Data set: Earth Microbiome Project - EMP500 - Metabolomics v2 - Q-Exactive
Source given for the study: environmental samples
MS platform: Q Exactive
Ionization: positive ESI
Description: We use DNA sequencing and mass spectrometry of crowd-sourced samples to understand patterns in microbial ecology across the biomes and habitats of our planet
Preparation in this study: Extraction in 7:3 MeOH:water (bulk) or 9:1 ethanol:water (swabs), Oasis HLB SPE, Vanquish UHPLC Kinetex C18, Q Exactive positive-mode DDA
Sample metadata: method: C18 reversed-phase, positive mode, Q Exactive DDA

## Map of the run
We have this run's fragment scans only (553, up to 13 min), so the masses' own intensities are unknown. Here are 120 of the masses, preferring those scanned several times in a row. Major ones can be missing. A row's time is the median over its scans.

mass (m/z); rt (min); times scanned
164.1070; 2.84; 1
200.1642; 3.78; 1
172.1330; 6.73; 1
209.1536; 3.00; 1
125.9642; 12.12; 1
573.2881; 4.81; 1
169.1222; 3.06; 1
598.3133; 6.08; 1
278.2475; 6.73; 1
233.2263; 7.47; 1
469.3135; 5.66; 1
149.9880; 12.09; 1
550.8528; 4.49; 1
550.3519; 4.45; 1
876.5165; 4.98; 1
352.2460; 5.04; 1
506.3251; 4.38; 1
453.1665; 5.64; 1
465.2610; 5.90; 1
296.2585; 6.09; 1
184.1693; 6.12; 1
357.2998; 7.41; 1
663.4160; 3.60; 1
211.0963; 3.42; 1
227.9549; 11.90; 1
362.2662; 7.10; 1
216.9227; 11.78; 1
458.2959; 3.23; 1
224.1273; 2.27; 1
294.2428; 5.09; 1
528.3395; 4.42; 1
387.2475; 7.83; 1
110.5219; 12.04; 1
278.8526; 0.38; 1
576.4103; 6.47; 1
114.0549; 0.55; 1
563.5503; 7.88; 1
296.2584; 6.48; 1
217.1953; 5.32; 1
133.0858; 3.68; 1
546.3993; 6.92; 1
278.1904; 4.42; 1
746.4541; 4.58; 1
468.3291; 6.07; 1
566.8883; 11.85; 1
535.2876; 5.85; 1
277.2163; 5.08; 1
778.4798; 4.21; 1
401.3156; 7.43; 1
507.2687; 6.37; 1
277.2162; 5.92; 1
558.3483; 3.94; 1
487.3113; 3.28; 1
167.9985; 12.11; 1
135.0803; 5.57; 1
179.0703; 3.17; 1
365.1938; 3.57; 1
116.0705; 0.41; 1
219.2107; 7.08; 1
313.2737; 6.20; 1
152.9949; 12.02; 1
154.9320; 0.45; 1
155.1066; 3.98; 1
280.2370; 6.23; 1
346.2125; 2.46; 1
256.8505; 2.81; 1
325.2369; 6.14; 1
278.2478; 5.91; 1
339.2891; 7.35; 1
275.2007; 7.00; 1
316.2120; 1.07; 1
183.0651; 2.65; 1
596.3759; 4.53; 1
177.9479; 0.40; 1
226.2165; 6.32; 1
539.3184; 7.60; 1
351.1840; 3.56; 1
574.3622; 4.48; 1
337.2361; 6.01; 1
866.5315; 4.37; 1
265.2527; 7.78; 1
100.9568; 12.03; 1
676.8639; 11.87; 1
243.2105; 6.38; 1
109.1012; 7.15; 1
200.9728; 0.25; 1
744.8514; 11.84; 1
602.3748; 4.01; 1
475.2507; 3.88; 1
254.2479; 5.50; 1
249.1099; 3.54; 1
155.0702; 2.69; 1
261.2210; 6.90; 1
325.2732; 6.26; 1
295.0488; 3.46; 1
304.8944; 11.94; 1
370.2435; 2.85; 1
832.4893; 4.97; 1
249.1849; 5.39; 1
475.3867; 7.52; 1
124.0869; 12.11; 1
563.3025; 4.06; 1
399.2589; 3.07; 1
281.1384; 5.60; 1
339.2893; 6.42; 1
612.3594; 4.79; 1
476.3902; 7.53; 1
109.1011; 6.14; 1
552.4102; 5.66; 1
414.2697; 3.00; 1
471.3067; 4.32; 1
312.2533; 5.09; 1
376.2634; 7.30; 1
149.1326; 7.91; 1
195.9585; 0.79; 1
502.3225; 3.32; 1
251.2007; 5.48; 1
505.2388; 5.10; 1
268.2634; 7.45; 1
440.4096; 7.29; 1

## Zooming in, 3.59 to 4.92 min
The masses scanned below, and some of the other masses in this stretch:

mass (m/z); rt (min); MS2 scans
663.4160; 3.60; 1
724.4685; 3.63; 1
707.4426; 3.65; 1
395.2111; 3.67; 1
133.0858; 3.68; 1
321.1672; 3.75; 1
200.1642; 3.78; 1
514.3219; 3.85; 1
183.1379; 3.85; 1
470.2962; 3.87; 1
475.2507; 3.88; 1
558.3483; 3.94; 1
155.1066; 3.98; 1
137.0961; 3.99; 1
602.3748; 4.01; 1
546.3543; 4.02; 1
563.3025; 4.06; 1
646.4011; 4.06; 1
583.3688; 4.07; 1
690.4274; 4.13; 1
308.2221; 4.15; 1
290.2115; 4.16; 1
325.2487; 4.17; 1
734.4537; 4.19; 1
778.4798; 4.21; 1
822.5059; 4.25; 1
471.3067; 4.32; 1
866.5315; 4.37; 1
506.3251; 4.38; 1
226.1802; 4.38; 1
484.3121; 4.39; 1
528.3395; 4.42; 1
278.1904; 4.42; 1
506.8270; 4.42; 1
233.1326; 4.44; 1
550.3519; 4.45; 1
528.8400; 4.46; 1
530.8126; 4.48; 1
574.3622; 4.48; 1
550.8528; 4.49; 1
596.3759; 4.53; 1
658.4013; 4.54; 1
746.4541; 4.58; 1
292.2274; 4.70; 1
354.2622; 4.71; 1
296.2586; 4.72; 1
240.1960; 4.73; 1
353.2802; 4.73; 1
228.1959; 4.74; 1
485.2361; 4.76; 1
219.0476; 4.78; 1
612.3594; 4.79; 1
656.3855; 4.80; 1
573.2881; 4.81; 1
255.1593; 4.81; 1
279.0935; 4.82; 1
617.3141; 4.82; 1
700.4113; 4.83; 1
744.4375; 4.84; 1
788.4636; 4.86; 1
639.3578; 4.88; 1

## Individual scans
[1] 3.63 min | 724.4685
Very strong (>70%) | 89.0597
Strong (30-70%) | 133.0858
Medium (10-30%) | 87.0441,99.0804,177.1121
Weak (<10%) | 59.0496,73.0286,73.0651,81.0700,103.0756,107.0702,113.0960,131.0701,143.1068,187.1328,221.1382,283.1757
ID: Tentative composition C32H70NO16+.
Structure candidates for C32H66O16 [M+NH4]+, most likely first:
- 0.11 OCCOCCOCCOCCOCCOCCOCCOCCCCOCCOCCOCCOCCOCCOCCOCCO (in silico)
- 0.04 CCOCCOCCOCCOCCOCCOCCOCCOCCOCCOCCOCCOCCOCCOCCOCCO
- 0.85 something else
Fragment ions:
- 73.0286 C3H5O2+
- 81.0700 C6H9+
- 87.0441 C4H7O2+
- 89.0597 C4H9O2+
- 99.0804 C6H11O+
- 113.0960 C7H13O+
- 131.0701 C6H11O3+
- 133.0858 C6H13O3+
- 143.1068 C8H15O2+
- 177.1121 C8H17O4+
- 187.1328 C10H19O3+

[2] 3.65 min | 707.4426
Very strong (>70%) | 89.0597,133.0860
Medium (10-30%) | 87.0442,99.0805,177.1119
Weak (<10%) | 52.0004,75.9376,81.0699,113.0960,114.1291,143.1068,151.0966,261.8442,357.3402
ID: Tentative composition C32H67O16+.
Structure candidates for C32H66O16 [M+H]+, most likely first:
- 0.15 CCC(CO)(COCCOCCOCCOCCOCCOCCO)COCCOCCOCCOCCOCCOCCOCCO (in silico)
- 0.85 something else
Fragment ions:
- 81.0699 C6H9+
- 87.0442 C4H7O2+
- 89.0597 C4H9O2+
- 99.0805 C6H11O+
- 113.0960 C7H13O+
- 133.0860 C6H13O3+
- 143.1068 C8H15O2+
- 151.0966 C6H15O4+
- 177.1119 C8H17O4+

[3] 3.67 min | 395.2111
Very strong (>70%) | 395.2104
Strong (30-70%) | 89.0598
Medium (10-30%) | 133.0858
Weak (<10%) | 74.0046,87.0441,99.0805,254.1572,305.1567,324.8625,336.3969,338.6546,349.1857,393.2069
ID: Fragments with one fitting formula: 133.0858 C6H13O3+, 99.0805 C6H11O+, 89.0598 C4H9O2+, 87.0441 C4H7O2+. Often a marker: 133.0858 (polyethylene glycol unit), 89.0598 (polyethylene glycol unit); isomers are possible.

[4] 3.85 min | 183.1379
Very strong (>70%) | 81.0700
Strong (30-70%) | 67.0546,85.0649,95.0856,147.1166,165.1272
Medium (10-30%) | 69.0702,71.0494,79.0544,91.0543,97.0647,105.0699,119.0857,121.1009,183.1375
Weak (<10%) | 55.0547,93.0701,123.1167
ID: The ion is C11H19O2+.
Fragment ions:
- 55.0547 C4H7+
- 67.0546 C5H7+
- 69.0702 C5H9+
- 71.0494 C4H7O+
- 79.0544 C6H7+
- 81.0700 C6H9+
- 85.0649 C5H9O+ loss of C6H10O
- 91.0543 C7H7+
- 93.0701 C7H9+ loss of C4H10O2
- 95.0856 C7H11+ loss of C4H8O2
- 97.0647 C6H9O+ loss of C5H10O
- 105.0699 C8H9+
- 119.0857 C9H11+
- 121.1009 C9H13+ loss of C2H6O2
- 123.1167 C9H15+ loss of C2H4O2
- 147.1166 C11H15+ loss of 2 H2O
- 165.1272 C11H17O+ loss of H2O
- 183.1375 C11H19O2+ (precursor)

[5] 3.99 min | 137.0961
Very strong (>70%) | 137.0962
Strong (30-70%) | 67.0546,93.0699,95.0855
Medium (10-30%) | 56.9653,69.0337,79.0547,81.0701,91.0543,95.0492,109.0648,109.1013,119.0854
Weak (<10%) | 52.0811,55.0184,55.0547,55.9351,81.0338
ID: The ion is C9H13O+.
Fragment ions:
- 55.0184 C3H3O+ loss of C6H10
- 55.0547 C4H7+ loss of C5H6O
- 67.0546 C5H7+ loss of C4H6O
- 69.0337 C4H5O+ loss of C5H8
- 79.0547 C6H7+ loss of C3H6O
- 81.0338 C5H5O+ loss of C4H8
- 81.0701 C6H9+ loss of C3H4O
- 91.0543 C7H7+ loss of C2H6O
- 93.0699 C7H9+ loss of C2H4O
- 95.0492 C6H7O+ loss of C3H6
- 95.0855 C7H11+ loss of C2H2O
- 109.0648 C7H9O+ loss of C2H4
- 109.1013 C8H13+ loss of CO
- 119.0854 C9H11+ loss of H2O
- 137.0962 C9H13O+ (precursor)

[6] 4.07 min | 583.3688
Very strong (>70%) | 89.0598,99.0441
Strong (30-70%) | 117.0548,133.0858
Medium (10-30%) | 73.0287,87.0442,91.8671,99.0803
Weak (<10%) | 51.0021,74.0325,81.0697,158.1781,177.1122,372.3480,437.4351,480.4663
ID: Candidate ion formulas, none certain: C28H55O12+ 0.90. The first would be C28H54O12 as [M+H]+. Under C28H55O12+: peaks explained: 177.1122 C8H17O4+, 133.0858 C6H13O3+, 117.0548 C5H9O3+, 99.0803 C6H11O+, 99.0441 C5H7O2+, 89.0598 C4H9O2+, 87.0442 C4H7O2+, 81.0697 C6H9+, 73.0287 C3H5O2+.

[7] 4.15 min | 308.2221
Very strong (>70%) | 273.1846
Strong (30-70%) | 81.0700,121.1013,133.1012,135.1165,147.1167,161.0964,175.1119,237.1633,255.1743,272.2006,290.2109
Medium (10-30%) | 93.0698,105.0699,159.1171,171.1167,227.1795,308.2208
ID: The ion is C18H30NO3+.
Fragment ions:
- 81.0700 C6H9+
- 93.0698 C7H9+
- 105.0699 C8H9+
- 121.1013 C9H13+
- 133.1012 C10H13+
- 135.1165 C10H15+
- 147.1167 C11H15+
- 159.1171 C12H15+
- 161.0964 C11H13O+
- 175.1119 C12H15O+
- 227.1795 C17H23+
- 237.1633 C18H21+
- 255.1743 C18H23O+ loss of 2 H2O + NH3
- 272.2006 C18H26NO+ loss of 2 H2O
- 273.1846 C18H25O2+ loss of H2O + NH3
- 290.2109 C18H28NO2+ loss of H2O
- 308.2208 C18H30NO3+ (precursor)

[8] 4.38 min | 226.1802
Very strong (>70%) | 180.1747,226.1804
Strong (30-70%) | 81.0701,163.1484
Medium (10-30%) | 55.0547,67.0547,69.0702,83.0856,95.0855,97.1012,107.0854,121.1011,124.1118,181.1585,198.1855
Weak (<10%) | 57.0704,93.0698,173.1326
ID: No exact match. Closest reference: FA 13:1;O2 ([M+H-H2O]+ 227.1642), shifted by -0.9840 (+HN -O). That gives C13H24NO2+. Reads as O replaced by NH (such as acid to amide). The formula is firmer than the structure.
Fragment ions:
- 55.0547 C4H7+
- 57.0704 C4H9+
- 67.0547 C5H7+
- 69.0702 C5H9+
- 81.0701 C6H9+
- 83.0856 C6H11+
- 93.0698 C7H9+
- 95.0855 C7H11+
- 97.1012 C7H13+
- 107.0854 C8H11+
- 121.1011 C9H13+
- 124.1118 C8H14N+
- 163.1484 C12H19+ loss of CH5NO2
- 180.1747 C12H22N+ loss of CH2O2
- 181.1585 C12H21O+ loss of CH3NO
- 226.1804 C13H24NO2+ (precursor)

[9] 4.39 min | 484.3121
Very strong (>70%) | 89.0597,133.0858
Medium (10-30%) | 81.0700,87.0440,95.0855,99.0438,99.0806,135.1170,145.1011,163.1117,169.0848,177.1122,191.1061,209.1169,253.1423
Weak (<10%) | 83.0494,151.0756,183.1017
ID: C22H46NO10+; most likely C22H42O10 as [M+NH4]+. No structure assigned.
Fragment ions:
- 81.0700 C6H9+
- 83.0494 C5H7O+
- 87.0440 C4H7O2+
- 89.0597 C4H9O2+
- 95.0855 C7H11+
- 99.0438 C5H7O2+
- 99.0806 C6H11O+
- 133.0858 C6H13O3+
- 135.1170 C10H15+
- 145.1011 C11H13+
- 151.0756 C9H11O2+
- 163.1117 C11H15O+
- 177.1122 C8H17O4+
- 183.1017 C10H15O3+
- 191.1061 C12H15O2+
- 209.1169 C12H17O3+

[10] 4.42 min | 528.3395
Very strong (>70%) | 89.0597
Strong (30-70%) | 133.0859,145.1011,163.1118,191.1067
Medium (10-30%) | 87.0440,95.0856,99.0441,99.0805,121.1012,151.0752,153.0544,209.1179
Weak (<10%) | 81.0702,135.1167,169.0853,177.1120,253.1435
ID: Tentative composition C24H50NO11+.
Fragment ions:
- 81.0702 C6H9+
- 87.0440 C4H7O2+
- 89.0597 C4H9O2+
- 95.0856 C7H11+
- 99.0441 C5H7O2+
- 99.0805 C6H11O+
- 121.1012 C9H13+
- 133.0859 C6H13O3+
- 135.1167 C10H15+
- 145.1011 C11H13+
- 151.0752 C9H11O2+
- 153.0544 C8H9O3+
- 163.1118 C11H15O+
- 169.0853 C9H13O3+
- 177.1120 C8H17O4+
- 191.1067 C12H15O2+
- 209.1179 C12H17O3+
- 253.1435 C14H21O4+

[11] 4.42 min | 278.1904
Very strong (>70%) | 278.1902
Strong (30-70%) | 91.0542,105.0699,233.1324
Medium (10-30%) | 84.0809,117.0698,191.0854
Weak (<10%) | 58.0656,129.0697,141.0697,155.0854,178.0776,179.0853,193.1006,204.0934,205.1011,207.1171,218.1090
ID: [M+H]+, C20H23N, CN(C)CCC=C1c2ccccc2CCc2ccccc21, Amitriptyline [level 2]. Compound class: Benzenoids / Dibenzocycloheptenes.
Fragment ions:
- 58.0656 C3H8N+ dimethyliminium
- 84.0809 C5H10N+
- 91.0542 C7H7+ benzyl/tropylium
- 105.0699 C8H9+
- 117.0698 C9H9+
- 129.0697 C10H9+
- 141.0697 C11H9+
- 155.0854 C12H11+
- 179.0853 C14H11+ loss of C6H13N
- 191.0854 C15H11+ loss of C5H13N
- 193.1006 C15H13+ loss of C5H11N
- 205.1011 C16H13+ loss of C4H11N
- 207.1171 C16H15+ loss of C4H9N
- 218.1090 C17H14+•
- 233.1324 C18H17+ loss of C2H7N
- 278.1902 C20H24N+ (precursor)

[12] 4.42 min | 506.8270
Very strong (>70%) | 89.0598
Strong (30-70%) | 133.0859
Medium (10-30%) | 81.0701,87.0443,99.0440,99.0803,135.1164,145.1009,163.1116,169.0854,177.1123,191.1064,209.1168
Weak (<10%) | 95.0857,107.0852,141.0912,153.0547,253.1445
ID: Fragments with one fitting formula: 163.1116 C11H15O+, 153.0547 C8H9O3+, 145.1009 C11H13+, 141.0912 C8H13O2+, 135.1164 C10H15+, 133.0859 C6H13O3+, 107.0852 C8H11+, 99.0803 C6H11O+, 99.0440 C5H7O2+, 95.0857 C7H11+, 89.0598 C4H9O2+, 87.0443 C4H7O2+, 81.0701 C6H9+. Often a marker: 133.0859 (polyethylene glycol unit), 89.0598 (polyethylene glycol unit); isomers are possible.

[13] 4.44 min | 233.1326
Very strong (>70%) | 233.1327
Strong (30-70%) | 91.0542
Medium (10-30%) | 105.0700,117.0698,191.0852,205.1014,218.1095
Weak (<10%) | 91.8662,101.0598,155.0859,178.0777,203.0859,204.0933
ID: The ion is C18H17+.
Fragment ions:
- 91.0542 C7H7+
- 105.0700 C8H9+
- 117.0698 C9H9+
- 155.0859 C12H11+ loss of C6H6
- 191.0852 C15H11+ loss of C3H6
- 203.0859 C16H11+ loss of C2H6
- 205.1014 C16H13+ loss of C2H4
- 218.1095 C17H14+•
- 233.1327 C18H17+ (precursor)

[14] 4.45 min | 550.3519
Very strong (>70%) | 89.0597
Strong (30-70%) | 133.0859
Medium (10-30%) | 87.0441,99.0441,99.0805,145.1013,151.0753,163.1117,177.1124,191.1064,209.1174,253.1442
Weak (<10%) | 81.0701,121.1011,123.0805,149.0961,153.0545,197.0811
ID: Fragments with one fitting formula: 163.1117 C11H15O+, 153.0545 C8H9O3+, 151.0753 C9H11O2+, 149.0961 C10H13O+, 145.1013 C11H13+, 133.0859 C6H13O3+, 123.0805 C8H11O+, 121.1011 C9H13+, 99.0805 C6H11O+, 99.0441 C5H7O2+, 89.0597 C4H9O2+, 87.0441 C4H7O2+, 81.0701 C6H9+. Often a marker: 133.0859 (polyethylene glycol unit), 89.0597 (polyethylene glycol unit); isomers are possible.

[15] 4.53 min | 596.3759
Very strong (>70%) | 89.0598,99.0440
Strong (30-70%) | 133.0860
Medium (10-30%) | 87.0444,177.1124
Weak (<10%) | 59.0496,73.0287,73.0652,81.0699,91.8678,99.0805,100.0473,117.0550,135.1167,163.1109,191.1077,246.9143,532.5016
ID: Fragments with one fitting formula: 135.1167 C10H15+, 133.0860 C6H13O3+, 117.0550 C5H9O3+, 99.0805 C6H11O+, 99.0440 C5H7O2+, 89.0598 C4H9O2+, 87.0444 C4H7O2+, 81.0699 C6H9+, 73.0287 C3H5O2+, 59.0496 C3H7O+. Often a marker: 133.0860 (polyethylene glycol unit), 89.0598 (polyethylene glycol unit); isomers are possible.

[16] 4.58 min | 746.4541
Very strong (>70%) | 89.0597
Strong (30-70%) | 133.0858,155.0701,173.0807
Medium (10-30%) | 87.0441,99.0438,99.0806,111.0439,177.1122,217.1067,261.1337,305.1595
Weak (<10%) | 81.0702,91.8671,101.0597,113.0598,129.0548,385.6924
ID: C34H68NO16+; most likely C34H64O16 as [M+NH4]+. No structure assigned.
Fragment ions:
- 81.0702 C6H9+
- 87.0441 C4H7O2+
- 89.0597 C4H9O2+
- 99.0438 C5H7O2+
- 99.0806 C6H11O+
- 101.0597 C5H9O2+
- 111.0439 C6H7O2+
- 113.0598 C6H9O2+
- 129.0548 C6H9O3+
- 133.0858 C6H13O3+
- 155.0701 C8H11O3+
- 173.0807 C8H13O4+
- 177.1122 C8H17O4+
- 217.1067 C10H17O5+
- 261.1337 C12H21O6+
- 305.1595 C14H25O7+

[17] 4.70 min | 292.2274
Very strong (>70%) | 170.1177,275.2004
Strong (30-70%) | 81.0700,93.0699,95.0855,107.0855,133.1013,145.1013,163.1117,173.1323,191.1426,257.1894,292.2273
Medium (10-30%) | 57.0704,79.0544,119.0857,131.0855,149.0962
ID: The ion is C18H30NO2+.
Fragment ions:
- 57.0704 C4H9+
- 79.0544 C6H7+
- 81.0700 C6H9+
- 93.0699 C7H9+
- 95.0855 C7H11+
- 107.0855 C8H11+
- 119.0857 C9H11+
- 131.0855 C10H11+
- 133.1013 C10H13+
- 145.1013 C11H13+
- 149.0962 C10H13O+
- 163.1117 C11H15O+
- 170.1177 C9H16NO2+
- 173.1323 C13H17+
- 191.1426 C13H19O+
- 257.1894 C18H25O+ loss of H2O + NH3
- 275.2004 C18H27O2+ loss of NH3
- 292.2273 C18H30NO2+ (precursor)

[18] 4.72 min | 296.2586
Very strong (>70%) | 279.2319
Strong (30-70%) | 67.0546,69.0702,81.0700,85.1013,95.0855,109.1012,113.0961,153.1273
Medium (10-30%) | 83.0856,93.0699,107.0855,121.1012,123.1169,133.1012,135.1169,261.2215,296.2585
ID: The ion is C18H34NO2+.
Fragment ions:
- 67.0546 C5H7+
- 69.0702 C5H9+
- 81.0700 C6H9+
- 83.0856 C6H11+
- 85.1013 C6H13+
- 93.0699 C7H9+
- 95.0855 C7H11+
- 107.0855 C8H11+
- 109.1012 C8H13+
- 113.0961 C7H13O+
- 121.1012 C9H13+
- 123.1169 C9H15+
- 133.1012 C10H13+
- 135.1169 C10H15+
- 153.1273 C10H17O+
- 261.2215 C18H29O+ loss of H2O + NH3
- 279.2319 C18H31O2+ loss of NH3
- 296.2585 C18H34NO2+ (precursor)

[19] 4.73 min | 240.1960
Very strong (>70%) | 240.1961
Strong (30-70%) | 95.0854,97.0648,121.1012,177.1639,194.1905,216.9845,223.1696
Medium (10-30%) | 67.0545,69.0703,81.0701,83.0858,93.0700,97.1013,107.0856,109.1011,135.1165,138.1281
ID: The ion is C14H26NO2+.
Structure candidates, most likely first:
- 0.11 14-amino-14-oxotetradecanoic acid, NC(=O)CCCCCCCCCCCCC(=O)O as [M+H-H2O]+ (in silico)
- 0.09 azacyclopentadecane-2,15-dione, O=C1CCCCCCCCCCCCC(=O)N1 as [M+H]+
- 0.05 13-cyanotridecanoic acid, N#CCCCCCCCCCCCCC(=O)O as [M+H]+
- 0.75 something else
Fragment ions:
- 67.0545 C5H7+
- 69.0703 C5H9+
- 81.0701 C6H9+
- 83.0858 C6H11+
- 93.0700 C7H9+
- 95.0854 C7H11+
- 97.0648 C6H9O+
- 97.1013 C7H13+
- 107.0856 C8H11+
- 109.1011 C8H13+
- 121.1012 C9H13+
- 135.1165 C10H15+
- 138.1281 C9H16N+
- 177.1639 C13H21+ loss of CH5NO2
- 194.1905 C13H24N+ loss of CH2O2
- 223.1696 C14H23O2+ loss of NH3
- 240.1961 C14H26NO2+ (precursor)

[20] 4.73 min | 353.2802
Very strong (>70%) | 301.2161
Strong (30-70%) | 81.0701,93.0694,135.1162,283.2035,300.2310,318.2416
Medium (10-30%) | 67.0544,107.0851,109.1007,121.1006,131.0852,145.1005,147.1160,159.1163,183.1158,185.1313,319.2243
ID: Tentative composition C20H37N2O3+. This ion alone may not settle the call.
Fragment ions:
- 67.0544 C5H7+
- 81.0701 C6H9+
- 93.0694 C7H9+
- 107.0851 C8H11+
- 109.1007 C8H13+
- 121.1006 C9H13+
- 131.0852 C10H11+
- 135.1162 C10H15+
- 145.1005 C11H13+
- 147.1160 C11H15+
- 159.1163 C12H15+

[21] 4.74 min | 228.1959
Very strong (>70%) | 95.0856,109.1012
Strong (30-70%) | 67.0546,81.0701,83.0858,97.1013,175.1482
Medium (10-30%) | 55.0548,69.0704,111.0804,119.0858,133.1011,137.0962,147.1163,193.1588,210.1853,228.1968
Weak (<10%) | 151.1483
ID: The ion is C13H26NO2+.
Fragment ions:
- 55.0548 C4H7+
- 67.0546 C5H7+
- 69.0704 C5H9+
- 81.0701 C6H9+
- 83.0858 C6H11+
- 95.0856 C7H11+
- 97.1013 C7H13+
- 109.1012 C8H13+
- 111.0804 C7H11O+
- 119.0858 C9H11+
- 133.1011 C10H13+
- 147.1163 C11H15+
- 151.1483 C11H19+ loss of C2H7NO2
- 175.1482 C13H19+ loss of 2 H2O + NH3
- 193.1588 C13H21O+ loss of H2O + NH3
- 210.1853 C13H24NO+ loss of H2O
- 228.1968 C13H26NO2+ (precursor)

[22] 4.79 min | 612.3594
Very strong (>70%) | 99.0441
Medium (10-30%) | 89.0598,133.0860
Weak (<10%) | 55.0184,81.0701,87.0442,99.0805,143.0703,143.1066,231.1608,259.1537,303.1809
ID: C28H54NO13+; most likely C28H50O13 as [M+NH4]+. No structure assigned.
Fragment ions:
- 55.0184 C3H3O+
- 81.0701 C6H9+
- 87.0442 C4H7O2+
- 89.0598 C4H9O2+
- 99.0441 C5H7O2+
- 99.0805 C6H11O+
- 133.0860 C6H13O3+
- 303.1809 C15H27O6+

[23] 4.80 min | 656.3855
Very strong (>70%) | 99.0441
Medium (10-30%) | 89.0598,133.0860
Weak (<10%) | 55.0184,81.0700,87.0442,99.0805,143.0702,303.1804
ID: C30H58NO14+; most likely C30H54O14 as [M+NH4]+. No structure assigned. Class: Carboxylic acids and derivatives.
Fragment ions:
- 55.0184 C3H3O+
- 81.0700 C6H9+
- 87.0442 C4H7O2+
- 89.0598 C4H9O2+
- 99.0441 C5H7O2+
- 99.0805 C6H11O+
- 133.0860 C6H13O3+
- 303.1804 C15H27O6+

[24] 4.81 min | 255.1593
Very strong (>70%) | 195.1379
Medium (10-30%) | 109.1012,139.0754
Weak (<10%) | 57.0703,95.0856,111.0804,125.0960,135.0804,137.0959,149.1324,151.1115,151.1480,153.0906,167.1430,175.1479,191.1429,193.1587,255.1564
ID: C14H23O4+; most likely C14H22O4 as [M+H]+. No structure assigned.
Fragment ions:
- 57.0703 C4H9+
- 109.1012 C8H13+
- 135.0804 C9H11O+
- 137.0959 C9H13O+
- 139.0754 C8H11O2+
- 149.1324 C11H17+
- 151.1480 C11H19+
- 167.1430 C11H19O+ loss of C3H4O3
- 191.1429 C13H19O+ loss of CH2O2 + H2O
- 193.1587 C13H21O+ loss of CH2O3
- 195.1379 C12H19O2+ loss of C2H4O2
- 255.1564 C14H23O4+ (precursor)

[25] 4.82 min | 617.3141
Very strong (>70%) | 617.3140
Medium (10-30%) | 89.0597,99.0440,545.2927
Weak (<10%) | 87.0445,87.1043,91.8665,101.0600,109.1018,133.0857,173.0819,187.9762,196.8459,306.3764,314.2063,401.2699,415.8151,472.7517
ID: Comes out with scan 22, and the two masses fit one molecule, C28H50O13, as [M+NH4]+ there and [M+Na]+ here. Tentatively C#CCOCCOCCOCCOCCOCCOCCOCCOCCOCCOCCOCCOC(=O)C=C (C28H50O13, [M+Na]+).
Structure candidates for C28H50O13 [M+Na]+, most likely first:
- 0.61 C#CCOCCOCCOCCOCCOCCOCCOCCOCCOCCOCCOCCOC(=O)C=C
- 0.39 something else
Fragment ions:
- 87.0445 C4H7O2+
- 89.0597 C4H9O2+
- 99.0440 C5H7O2+
- 101.0600 C5H9O2+
- 109.1018 C8H13+
- 133.0857 C6H13O3+
- 401.2699 C25H37O4+
- 545.2927 C25H46NaO11+ loss of C3H4O2
- 617.3140 C28H50NaO13+ (precursor)

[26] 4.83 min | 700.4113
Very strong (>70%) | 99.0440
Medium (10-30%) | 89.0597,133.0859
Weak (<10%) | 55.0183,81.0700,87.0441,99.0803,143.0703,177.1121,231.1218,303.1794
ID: C32H62NO15+; most likely C32H58O15 as [M+NH4]+. No structure assigned. Class: Carboxylic acids and derivatives.
Fragment ions:
- 55.0183 C3H3O+
- 81.0700 C6H9+
- 87.0441 C4H7O2+
- 89.0597 C4H9O2+
- 99.0440 C5H7O2+
- 99.0803 C6H11O+
- 133.0859 C6H13O3+
- 177.1121 C8H17O4+

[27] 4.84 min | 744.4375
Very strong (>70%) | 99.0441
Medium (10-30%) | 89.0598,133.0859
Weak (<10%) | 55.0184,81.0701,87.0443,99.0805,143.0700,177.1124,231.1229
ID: C34H66NO16+; most likely C34H62O16 as [M+NH4]+. No structure assigned.
Fragment ions:
- 55.0184 C3H3O+
- 87.0443 C4H7O2+
- 89.0598 C4H9O2+
- 99.0441 C5H7O2+
- 99.0805 C6H11O+
- 133.0859 C6H13O3+

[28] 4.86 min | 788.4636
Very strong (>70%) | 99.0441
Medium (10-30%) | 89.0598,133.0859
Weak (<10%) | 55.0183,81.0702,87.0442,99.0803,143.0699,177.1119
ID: C36H70NO17+; most likely C36H66O17 as [M+NH4]+. No structure assigned.
Fragment ions:
- 55.0183 C3H3O+
- 87.0442 C4H7O2+
- 89.0598 C4H9O2+
- 99.0441 C5H7O2+
- 99.0803 C6H11O+
- 133.0859 C6H13O3+
- 143.0699 C7H11O3+

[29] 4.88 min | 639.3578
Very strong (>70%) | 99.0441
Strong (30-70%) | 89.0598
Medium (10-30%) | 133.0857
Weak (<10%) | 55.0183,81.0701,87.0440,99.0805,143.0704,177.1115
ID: Elutes with scan 23, and together they fit one molecule, C30H54O14, as [M+NH4]+ there and [M+H]+ here. That would make the ion C30H55O14+.
Fragment ions:
- 55.0183 C3H3O+
- 87.0440 C4H7O2+
- 89.0598 C4H9O2+
- 99.0441 C5H7O2+
- 99.0805 C6H11O+
- 133.0857 C6H13O3+

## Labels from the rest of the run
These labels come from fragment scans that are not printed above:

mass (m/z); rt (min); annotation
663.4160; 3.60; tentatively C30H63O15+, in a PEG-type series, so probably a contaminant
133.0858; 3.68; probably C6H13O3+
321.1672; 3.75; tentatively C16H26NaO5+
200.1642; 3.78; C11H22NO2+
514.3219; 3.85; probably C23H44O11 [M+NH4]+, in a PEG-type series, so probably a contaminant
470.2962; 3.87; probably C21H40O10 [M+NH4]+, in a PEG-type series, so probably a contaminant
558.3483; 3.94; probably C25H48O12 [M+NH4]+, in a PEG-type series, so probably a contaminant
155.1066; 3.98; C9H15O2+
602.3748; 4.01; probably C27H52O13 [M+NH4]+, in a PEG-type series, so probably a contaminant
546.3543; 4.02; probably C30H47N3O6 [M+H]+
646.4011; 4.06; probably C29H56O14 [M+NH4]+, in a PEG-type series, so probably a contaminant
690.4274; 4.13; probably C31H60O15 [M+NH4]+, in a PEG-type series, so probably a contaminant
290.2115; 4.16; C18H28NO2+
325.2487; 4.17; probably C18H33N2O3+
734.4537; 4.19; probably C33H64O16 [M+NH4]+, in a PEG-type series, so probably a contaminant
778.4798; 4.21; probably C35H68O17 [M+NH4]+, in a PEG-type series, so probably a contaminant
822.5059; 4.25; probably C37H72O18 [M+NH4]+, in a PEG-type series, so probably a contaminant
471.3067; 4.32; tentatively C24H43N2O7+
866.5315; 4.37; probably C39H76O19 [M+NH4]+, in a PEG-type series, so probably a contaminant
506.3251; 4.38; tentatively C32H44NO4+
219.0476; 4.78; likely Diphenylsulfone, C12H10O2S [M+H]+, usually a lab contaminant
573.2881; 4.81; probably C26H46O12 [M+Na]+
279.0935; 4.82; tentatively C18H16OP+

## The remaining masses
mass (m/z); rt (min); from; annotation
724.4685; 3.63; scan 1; tentatively C32H70NO16+, in a PEG-type series, so probably a contaminant
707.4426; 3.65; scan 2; tentatively C32H67O16+, in a PEG-type series, so probably a contaminant
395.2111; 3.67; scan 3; not assigned
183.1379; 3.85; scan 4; C11H19O2+
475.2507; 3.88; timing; probably [M+Na]+ of the molecule that gives 470.2962 (C21H40O10), in a PEG-type series, so probably a contaminant
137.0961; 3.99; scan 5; C9H13O+
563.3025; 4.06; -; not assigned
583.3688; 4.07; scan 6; not assigned
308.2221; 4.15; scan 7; C18H30NO3+
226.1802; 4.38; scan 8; C13H24NO2+
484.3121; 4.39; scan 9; probably C22H42O10 [M+NH4]+
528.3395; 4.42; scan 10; tentatively C24H50NO11+
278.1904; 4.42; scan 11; putatively Amitriptyline, C20H23N [M+H]+
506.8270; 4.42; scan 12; not assigned
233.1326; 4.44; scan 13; C18H17+
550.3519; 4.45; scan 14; not assigned
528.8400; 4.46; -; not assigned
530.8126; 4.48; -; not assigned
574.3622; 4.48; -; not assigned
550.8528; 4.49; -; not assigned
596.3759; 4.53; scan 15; not assigned
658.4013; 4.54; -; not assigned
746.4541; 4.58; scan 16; probably C34H64O16 [M+NH4]+
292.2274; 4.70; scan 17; C18H30NO2+
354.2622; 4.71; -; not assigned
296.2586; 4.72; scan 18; C18H34NO2+
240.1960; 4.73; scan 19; C14H26NO2+
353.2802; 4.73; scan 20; tentatively C20H37N2O3+
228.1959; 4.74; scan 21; C13H26NO2+
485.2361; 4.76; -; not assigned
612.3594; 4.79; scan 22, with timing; probably [M+NH4]+ of the molecule that gives 617.3141 (C28H50O13), usually a lab contaminant
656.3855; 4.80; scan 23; probably C30H54O14 [M+NH4]+, in a PEG-type series, so probably a contaminant
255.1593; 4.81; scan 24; probably C14H22O4 [M+H]+
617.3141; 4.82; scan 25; tentatively C#CCOCCOCCOCCOCCOCCOCCOCCOCCOCCOCCOCCOC(=O)C=C, C28H50O13 [M+Na]+, usually a lab contaminant
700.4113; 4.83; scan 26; probably C32H58O15 [M+NH4]+, in a PEG-type series, so probably a contaminant
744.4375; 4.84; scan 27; probably C34H62O16 [M+NH4]+, in a PEG-type series, so probably a contaminant
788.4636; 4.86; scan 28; probably C36H66O17 [M+NH4]+, in a PEG-type series, so probably a contaminant
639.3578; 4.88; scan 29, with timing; probably [M+H]+ of the molecule that gives 656.3855 (C30H54O14), in a PEG-type series, so probably a contaminant

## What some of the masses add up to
- At 3.87 min, 2 masses probably come from one molecule, C21H40O10, in a PEG-type series, so probably a contaminant: 470.2962 [M+NH4]+ and 475.2507 [M+Na]+.
- At 4.80 min, 2 masses probably come from one molecule, C30H54O14, in a PEG-type series, so probably a contaminant: 656.3855 [M+NH4]+ and 639.3578 [M+H]+.
- At 4.82 min, 2 masses probably come from one molecule, tentatively C#CCOCCOCCOCCOCCOCCOCCOCCOCCOCCOCCOCCOC(=O)C=C (C28H50O13), usually a lab contaminant: 617.3141 [M+Na]+ and 612.3594 [M+NH4]+.